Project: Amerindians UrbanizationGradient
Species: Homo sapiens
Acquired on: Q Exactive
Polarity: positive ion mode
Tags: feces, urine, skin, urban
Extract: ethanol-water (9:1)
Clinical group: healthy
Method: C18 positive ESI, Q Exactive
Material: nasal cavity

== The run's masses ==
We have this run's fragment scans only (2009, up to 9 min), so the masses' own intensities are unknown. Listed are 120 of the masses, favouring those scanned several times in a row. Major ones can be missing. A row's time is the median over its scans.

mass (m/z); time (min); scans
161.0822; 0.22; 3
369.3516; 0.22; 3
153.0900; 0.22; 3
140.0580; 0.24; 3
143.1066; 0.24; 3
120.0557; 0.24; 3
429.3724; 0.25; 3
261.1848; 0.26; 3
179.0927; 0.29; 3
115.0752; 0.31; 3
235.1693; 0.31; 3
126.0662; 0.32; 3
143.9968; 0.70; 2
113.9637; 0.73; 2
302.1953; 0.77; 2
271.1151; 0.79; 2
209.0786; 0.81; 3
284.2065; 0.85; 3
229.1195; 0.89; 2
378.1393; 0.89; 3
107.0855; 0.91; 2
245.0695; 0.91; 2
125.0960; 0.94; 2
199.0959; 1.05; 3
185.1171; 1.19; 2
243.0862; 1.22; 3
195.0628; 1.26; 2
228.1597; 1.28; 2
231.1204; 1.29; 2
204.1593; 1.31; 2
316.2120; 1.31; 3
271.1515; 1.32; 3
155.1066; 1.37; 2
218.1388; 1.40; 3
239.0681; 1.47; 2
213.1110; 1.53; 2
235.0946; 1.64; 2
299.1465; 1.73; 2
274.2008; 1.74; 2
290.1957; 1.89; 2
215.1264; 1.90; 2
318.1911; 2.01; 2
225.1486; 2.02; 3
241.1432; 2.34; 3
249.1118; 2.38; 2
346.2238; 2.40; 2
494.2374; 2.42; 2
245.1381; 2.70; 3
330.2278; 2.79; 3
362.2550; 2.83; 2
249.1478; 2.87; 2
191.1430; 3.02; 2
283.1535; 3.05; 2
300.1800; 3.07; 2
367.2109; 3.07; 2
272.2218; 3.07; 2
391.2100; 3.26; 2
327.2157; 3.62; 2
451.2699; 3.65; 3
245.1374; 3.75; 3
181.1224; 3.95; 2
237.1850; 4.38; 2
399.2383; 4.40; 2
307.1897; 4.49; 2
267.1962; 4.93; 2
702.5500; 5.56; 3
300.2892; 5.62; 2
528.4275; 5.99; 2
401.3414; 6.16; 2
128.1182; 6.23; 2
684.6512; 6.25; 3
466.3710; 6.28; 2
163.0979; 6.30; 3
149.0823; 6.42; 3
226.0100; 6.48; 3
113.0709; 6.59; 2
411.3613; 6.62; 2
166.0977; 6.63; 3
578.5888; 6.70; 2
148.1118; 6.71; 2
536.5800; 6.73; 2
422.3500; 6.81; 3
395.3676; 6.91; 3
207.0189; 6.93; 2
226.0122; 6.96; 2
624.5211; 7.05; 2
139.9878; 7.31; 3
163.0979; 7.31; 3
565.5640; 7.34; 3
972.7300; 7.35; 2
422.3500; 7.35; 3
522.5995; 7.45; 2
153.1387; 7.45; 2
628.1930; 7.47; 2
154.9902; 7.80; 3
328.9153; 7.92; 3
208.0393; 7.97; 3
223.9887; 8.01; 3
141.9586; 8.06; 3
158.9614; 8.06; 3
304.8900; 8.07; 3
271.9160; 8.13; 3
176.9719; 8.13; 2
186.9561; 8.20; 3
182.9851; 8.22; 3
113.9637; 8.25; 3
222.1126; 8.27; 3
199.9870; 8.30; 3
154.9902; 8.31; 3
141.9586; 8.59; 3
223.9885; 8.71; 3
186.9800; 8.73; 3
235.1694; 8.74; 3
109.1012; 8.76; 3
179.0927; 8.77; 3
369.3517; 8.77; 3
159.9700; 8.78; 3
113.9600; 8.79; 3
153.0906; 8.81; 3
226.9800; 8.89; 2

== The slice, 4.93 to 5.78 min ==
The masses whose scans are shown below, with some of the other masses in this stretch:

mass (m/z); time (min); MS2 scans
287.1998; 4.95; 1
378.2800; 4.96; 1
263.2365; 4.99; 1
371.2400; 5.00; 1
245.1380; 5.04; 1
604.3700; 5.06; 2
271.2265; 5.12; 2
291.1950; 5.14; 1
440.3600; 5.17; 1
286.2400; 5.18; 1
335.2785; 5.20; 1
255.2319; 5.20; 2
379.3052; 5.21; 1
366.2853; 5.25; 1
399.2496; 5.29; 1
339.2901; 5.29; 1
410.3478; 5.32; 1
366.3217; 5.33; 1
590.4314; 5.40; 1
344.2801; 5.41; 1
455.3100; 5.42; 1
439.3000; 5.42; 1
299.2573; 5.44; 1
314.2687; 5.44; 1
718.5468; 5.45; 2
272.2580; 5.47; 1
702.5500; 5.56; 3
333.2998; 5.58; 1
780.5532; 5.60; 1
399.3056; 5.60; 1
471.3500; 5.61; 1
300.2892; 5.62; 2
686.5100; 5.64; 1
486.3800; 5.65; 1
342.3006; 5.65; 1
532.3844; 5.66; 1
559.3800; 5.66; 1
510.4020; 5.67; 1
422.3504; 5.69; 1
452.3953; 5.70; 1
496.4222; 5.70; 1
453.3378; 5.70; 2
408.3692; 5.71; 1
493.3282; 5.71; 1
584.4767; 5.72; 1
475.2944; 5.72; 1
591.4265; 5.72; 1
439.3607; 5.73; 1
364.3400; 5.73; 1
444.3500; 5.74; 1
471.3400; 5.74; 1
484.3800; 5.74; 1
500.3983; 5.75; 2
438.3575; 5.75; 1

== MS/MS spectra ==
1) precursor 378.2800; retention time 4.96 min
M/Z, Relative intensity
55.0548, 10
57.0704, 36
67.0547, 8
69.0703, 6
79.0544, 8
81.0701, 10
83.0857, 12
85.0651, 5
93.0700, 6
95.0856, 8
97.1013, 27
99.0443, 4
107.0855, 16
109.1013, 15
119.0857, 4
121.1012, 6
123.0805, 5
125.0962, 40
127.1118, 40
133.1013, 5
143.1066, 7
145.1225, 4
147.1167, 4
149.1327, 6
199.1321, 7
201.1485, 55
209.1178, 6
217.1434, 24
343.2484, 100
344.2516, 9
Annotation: Fragments with one fitting formula: 109.1013 C8H13+, 107.0855 C8H11+, 97.1013 C7H13+, 83.0857 C6H11+, 57.0704 C4H9+.

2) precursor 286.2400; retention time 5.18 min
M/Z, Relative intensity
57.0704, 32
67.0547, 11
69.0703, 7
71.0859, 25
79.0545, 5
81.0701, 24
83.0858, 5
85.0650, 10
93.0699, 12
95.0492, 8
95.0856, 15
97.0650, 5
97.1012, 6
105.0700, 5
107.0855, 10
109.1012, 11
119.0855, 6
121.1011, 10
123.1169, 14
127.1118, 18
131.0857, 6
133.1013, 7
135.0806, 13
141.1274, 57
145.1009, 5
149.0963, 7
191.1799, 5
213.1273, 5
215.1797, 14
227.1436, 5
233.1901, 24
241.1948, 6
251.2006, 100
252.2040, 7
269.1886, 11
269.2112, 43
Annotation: Fragments with one fitting formula: 85.0650 C5H9O+, 81.0701 C6H9+, 71.0859 C5H11+, 67.0547 C5H7+, 57.0704 C4H9+.

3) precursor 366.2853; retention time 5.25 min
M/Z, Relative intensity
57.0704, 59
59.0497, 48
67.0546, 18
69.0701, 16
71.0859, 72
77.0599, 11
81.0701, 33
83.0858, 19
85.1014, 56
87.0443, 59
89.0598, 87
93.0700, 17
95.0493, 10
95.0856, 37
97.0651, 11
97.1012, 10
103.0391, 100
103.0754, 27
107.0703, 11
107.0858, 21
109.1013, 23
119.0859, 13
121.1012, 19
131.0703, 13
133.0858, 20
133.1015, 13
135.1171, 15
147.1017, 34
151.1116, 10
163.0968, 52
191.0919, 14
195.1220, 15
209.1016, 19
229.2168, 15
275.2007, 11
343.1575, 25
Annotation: Fragment formulas: 103.0391 C4H7O3+, 89.0598 C4H9O2+. [M+NH4]+ of C18H36O6; a weak lead is 2-[2-[2-(2-decoxyethoxy)ethoxy]ethoxy]acetic acid, CCCCCCCCCCOCCOCCOCCOCC(=O)O or something close to it. Estimated probability 0.51.
Possible structures for C18H36O6 [M+NH4]+ (probability):
- 2-[2-[2-(2-decoxyethoxy)ethoxy]ethoxy]acetic acid, CCCCCCCCCCOCCOCCOCCOCC(=O)O 38%
- none of these 62%

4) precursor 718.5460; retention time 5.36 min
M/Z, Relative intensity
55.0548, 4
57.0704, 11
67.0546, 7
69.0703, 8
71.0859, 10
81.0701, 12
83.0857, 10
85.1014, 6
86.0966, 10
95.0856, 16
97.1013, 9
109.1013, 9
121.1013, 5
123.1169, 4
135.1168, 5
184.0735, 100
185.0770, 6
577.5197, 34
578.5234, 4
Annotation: Fragments with one fitting formula: 95.0856 C7H11+, 86.0966 C5H12N+, 83.0857 C6H11+, 81.0701 C6H9+, 57.0704 C4H9+.

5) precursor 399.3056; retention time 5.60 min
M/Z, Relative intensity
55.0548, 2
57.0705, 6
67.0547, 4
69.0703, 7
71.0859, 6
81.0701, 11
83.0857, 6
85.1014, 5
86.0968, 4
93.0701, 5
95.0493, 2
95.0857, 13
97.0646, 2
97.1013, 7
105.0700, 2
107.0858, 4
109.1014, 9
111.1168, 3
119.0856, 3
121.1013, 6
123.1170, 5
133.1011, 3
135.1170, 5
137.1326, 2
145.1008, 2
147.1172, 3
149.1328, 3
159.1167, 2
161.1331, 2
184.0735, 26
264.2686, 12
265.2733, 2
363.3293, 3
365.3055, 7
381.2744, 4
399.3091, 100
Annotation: Precursor loses HCl to 363.3293. Fragments with one fitting formula: 109.1014 C8H13+, 97.1013 C7H13+, 95.0857 C7H11+, 81.0701 C6H9+, 69.0703 C5H9+.

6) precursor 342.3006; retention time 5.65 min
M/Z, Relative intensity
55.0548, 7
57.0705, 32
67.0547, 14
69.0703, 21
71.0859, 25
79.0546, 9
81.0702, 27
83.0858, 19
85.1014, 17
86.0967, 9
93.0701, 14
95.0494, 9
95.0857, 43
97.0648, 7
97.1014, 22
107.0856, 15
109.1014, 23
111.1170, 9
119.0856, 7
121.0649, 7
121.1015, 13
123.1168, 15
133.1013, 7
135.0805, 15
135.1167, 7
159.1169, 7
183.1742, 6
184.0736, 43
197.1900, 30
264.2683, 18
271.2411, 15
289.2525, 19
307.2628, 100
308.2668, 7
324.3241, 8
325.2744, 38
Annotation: Precursor loses NH3 to 325.2744, H2O + NH3 to 307.2628. Fragments with one fitting formula: 109.1014 C8H13+, 95.0857 C7H11+, 81.0702 C6H9+, 71.0859 C5H11+, 57.0705 C4H9+.

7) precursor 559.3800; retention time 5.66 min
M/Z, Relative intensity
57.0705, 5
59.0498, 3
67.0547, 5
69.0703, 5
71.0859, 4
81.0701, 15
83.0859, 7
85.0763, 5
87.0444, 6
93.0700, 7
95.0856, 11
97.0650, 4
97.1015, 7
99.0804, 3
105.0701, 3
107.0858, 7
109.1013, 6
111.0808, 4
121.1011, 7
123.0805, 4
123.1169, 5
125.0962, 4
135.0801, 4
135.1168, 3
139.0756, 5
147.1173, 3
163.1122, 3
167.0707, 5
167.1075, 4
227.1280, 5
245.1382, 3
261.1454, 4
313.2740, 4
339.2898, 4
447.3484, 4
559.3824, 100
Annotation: Tentative composition C28H56NaO9+. This ion alone may not settle the call. Estimated probability 0.72.

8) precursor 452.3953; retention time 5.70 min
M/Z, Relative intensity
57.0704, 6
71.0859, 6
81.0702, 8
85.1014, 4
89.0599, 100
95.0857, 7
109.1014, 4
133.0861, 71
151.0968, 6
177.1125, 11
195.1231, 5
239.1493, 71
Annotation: Assigned ions: 239.1493 C10H23O6+, 151.0968 C6H15O4+, 95.0857 C7H11+, 81.0702 C6H9+. Likely CCCCCCCCCCCCCCOCCOCCOCCOCCOCCO or a close isomer (C24H50O6, [M+NH4]+). Estimated probability 0.73.

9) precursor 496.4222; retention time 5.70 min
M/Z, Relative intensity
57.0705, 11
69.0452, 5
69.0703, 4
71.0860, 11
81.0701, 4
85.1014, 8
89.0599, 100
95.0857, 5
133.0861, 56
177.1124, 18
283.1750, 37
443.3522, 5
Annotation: Assigned product ions: 283.1750 C12H27O7+, 71.0860 C5H11+, 57.0705 C4H9+. C26H58NO7+; most likely C26H54O7 as [M+NH4]+. No structure assigned. Estimated probability 0.88.

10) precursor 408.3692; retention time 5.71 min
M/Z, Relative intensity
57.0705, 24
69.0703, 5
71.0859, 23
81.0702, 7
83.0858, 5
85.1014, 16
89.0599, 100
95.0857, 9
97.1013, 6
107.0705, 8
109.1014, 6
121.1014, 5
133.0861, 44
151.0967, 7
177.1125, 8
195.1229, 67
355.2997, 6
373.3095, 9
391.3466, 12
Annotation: [M+NH4]+ of C22H46O5; a weak lead is 2-[2-[2-(2-tetradecoxyethoxy)ethoxy]ethoxy]ethanol, CCCCCCCCCCCCCCOCCOCCOCCOCCO or something close to it. Estimated probability 0.56. Class: Organooxygen compounds. This scan alone may not settle the call.

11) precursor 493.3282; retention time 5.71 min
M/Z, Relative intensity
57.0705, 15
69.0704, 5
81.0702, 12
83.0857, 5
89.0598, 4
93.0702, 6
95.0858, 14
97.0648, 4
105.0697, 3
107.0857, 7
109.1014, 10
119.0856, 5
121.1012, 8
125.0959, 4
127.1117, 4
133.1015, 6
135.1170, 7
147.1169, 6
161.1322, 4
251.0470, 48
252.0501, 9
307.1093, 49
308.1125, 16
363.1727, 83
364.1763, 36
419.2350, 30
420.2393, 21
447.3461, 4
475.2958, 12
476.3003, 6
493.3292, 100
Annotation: Peaks explained: 95.0858 C7H11+, 81.0702 C6H9+, 57.0705 C4H9+. Tentative composition C30H46NaO4+. Much of the strong signal is not assigned to this ion.

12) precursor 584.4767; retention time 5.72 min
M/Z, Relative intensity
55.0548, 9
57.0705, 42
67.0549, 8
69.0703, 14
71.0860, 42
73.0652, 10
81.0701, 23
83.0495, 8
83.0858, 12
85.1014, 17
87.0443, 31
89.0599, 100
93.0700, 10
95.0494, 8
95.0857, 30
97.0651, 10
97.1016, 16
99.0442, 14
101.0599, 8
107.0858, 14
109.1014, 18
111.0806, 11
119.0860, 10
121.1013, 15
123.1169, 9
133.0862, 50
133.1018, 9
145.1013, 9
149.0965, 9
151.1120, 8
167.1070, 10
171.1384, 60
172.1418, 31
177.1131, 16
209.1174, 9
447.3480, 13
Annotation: C30H66NO9+; most likely C30H62O9 as [M+NH4]+. No structure assigned. This scan alone may not settle the call. Estimated probability 0.71.
Possible structures for C30H62O9 [M+NH4]+ (probability):
- CCCCCCCCCCCCCCOCCOCCOCCOCCOCCOCCOCCOCCO 43%
- none of these 57%

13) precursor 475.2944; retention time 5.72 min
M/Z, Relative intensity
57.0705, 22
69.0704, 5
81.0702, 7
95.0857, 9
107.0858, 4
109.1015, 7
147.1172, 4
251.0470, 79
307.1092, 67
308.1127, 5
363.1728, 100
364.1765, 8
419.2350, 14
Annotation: C28H44O4P+; most likely C28H43O4P as [M+H]+. No structure assigned. This scan alone may not settle the call. Estimated probability 0.79.
Possible structures for C28H43O4P [M+H]+ (probability):
- bis(2,4-ditert-butylphenyl) hydrogen phosphate, CC(C)(C)c1ccc(OP(=O)(O)Oc2ccc(C(C)(C)C)cc2C(C)(C)C)c(C(C)(C)C)c1 42%
- none of these 58%

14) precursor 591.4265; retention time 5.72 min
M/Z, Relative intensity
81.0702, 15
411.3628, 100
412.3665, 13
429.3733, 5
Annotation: Peaks explained: 429.3733 C29H49O2+, 411.3628 C29H47O+, 81.0702 C6H9+. [M+H]+ of C35H58O7; a weak lead is CCC(CCC(C)C1CCC2C3C(=O)C=C4CC(OC5OC(CO)C(O)C(O)C5O)CCC4(C)C3CCC12C)C(C)C or something close to it. Estimated probability 0.67.

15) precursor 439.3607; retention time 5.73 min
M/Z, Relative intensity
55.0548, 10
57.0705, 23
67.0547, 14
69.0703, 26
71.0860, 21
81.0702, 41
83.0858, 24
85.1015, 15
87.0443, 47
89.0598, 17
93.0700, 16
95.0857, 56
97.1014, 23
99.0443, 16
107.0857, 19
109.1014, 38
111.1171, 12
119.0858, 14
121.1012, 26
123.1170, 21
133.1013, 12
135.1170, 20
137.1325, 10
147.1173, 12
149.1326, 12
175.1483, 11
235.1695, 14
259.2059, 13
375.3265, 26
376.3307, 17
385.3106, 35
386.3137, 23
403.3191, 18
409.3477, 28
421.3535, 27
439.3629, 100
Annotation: Tentative composition C26H48NO4+. The selected precursor is its M+1 isotope peak. Estimated probability 0.87.

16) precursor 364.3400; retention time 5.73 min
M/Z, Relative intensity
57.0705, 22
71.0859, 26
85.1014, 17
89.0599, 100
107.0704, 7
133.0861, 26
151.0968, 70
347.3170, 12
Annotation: [M+NH4]+ of C20H42O4; a weak lead is 2-[2-(2-tetradecoxyethoxy)ethoxy]ethanol, CCCCCCCCCCCCCCOCCOCCOCCO or something close to it. Estimated probability 0.59.

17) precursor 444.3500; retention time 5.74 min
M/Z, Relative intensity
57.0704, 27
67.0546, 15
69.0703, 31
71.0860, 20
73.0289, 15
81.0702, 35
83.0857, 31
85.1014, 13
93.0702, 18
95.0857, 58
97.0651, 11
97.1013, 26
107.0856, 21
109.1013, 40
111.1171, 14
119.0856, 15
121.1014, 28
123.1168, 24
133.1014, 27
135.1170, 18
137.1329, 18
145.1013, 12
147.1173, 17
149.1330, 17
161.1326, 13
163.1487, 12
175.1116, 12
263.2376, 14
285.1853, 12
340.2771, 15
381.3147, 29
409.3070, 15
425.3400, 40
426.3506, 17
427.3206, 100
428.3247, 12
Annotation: Fragments with one fitting formula: 109.1013 C8H13+, 95.0857 C7H11+, 83.0857 C6H11+, 81.0702 C6H9+, 69.0703 C5H9+.

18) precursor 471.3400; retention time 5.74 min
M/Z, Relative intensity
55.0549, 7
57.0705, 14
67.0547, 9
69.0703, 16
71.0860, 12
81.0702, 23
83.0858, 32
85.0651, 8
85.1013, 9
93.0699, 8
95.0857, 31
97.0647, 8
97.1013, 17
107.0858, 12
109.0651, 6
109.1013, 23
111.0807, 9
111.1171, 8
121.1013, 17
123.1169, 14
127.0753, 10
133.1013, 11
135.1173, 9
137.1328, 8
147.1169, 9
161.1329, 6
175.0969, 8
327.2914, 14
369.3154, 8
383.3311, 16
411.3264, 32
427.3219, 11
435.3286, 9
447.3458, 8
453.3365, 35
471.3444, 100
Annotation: Fragments with one fitting formula: 109.1013 C8H13+, 97.1013 C7H13+, 95.0857 C7H11+, 83.0858 C6H11+, 81.0702 C6H9+.

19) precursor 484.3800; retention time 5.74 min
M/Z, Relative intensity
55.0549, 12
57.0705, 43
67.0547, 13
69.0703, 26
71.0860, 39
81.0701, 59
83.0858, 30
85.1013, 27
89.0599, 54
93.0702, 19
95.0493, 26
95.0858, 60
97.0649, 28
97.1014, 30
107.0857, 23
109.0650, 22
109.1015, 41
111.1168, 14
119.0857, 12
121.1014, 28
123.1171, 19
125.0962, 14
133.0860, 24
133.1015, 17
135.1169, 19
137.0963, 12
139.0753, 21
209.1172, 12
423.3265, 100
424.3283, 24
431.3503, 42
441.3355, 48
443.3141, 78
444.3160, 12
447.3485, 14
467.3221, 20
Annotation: Fragments with one fitting formula: 109.1015 C8H13+, 95.0858 C7H11+, 89.0599 C4H9O2+, 81.0701 C6H9+, 57.0705 C4H9+. Possible markers: 89.0599 (polyethylene glycol unit).

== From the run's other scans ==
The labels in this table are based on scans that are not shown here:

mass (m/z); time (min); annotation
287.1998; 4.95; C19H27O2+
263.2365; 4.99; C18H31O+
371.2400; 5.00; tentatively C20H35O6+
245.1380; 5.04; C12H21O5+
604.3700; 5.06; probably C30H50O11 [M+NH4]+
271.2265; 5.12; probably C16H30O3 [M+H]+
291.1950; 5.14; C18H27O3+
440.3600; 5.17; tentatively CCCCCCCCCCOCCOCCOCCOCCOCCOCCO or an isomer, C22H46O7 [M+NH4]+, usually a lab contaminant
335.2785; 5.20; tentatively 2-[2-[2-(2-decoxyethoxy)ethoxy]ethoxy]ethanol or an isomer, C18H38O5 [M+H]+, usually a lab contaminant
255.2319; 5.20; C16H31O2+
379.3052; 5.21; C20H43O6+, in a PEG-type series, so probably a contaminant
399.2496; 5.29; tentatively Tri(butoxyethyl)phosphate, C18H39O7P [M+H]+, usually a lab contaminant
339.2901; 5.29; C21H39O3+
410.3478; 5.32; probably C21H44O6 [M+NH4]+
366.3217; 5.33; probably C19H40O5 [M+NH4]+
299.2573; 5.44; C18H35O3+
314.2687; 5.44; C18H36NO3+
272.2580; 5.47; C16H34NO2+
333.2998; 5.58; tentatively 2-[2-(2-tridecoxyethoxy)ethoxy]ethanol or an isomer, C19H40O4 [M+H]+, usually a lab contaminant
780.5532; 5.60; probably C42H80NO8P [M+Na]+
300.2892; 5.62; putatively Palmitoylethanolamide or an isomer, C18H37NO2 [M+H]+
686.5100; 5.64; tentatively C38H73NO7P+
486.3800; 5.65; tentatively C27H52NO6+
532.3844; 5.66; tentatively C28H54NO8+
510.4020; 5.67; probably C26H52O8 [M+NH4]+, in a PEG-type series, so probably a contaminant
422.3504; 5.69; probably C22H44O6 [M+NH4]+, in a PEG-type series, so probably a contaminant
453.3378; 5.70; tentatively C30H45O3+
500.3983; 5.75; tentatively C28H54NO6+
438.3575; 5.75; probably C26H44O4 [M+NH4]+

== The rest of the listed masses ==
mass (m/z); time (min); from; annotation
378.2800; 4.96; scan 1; no label
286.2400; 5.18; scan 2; no label
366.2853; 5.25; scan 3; tentatively 2-[2-[2-(2-decoxyethoxy)ethoxy]ethoxy]acetic acid or an isomer, C18H36O6 [M+NH4]+, usually a lab contaminant
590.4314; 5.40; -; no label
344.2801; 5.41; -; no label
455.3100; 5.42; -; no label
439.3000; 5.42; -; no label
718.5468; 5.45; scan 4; no label
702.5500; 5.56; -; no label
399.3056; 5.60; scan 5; no label
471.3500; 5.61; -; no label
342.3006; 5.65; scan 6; no label
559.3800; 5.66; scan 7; tentatively C28H56NaO9+
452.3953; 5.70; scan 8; likely CCCCCCCCCCCCCCOCCOCCOCCOCCOCCO or an isomer, C24H50O6 [M+NH4]+, usually a lab contaminant
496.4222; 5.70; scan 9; probably C26H54O7 [M+NH4]+, in a PEG-type series, so probably a contaminant
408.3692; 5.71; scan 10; tentatively 2-[2-[2-(2-tetradecoxyethoxy)ethoxy]ethoxy]ethanol or an isomer, C22H46O5 [M+NH4]+, usually a lab contaminant
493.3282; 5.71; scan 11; tentatively C30H46NaO4+ (the spectrum may be mixed)
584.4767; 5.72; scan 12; probably C30H62O9 [M+NH4]+, in a PEG-type series, so probably a contaminant
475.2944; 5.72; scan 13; probably C28H43O4P [M+H]+
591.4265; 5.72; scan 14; tentatively CCC(CCC(C)C1CCC2C3C(=O)C=C4CC(OC5OC(CO)C(O)C(O)C5O)CCC4(C)C3CCC12C)C(C)C or an isomer, C35H58O7 [M+H]+
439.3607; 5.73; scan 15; perhaps an isotope peak of C26H48NO4+
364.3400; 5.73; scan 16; tentatively 2-[2-(2-tetradecoxyethoxy)ethoxy]ethanol or an isomer, C20H42O4 [M+NH4]+, usually a lab contaminant
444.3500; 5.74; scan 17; no label
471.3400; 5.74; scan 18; no label
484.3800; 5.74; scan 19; no label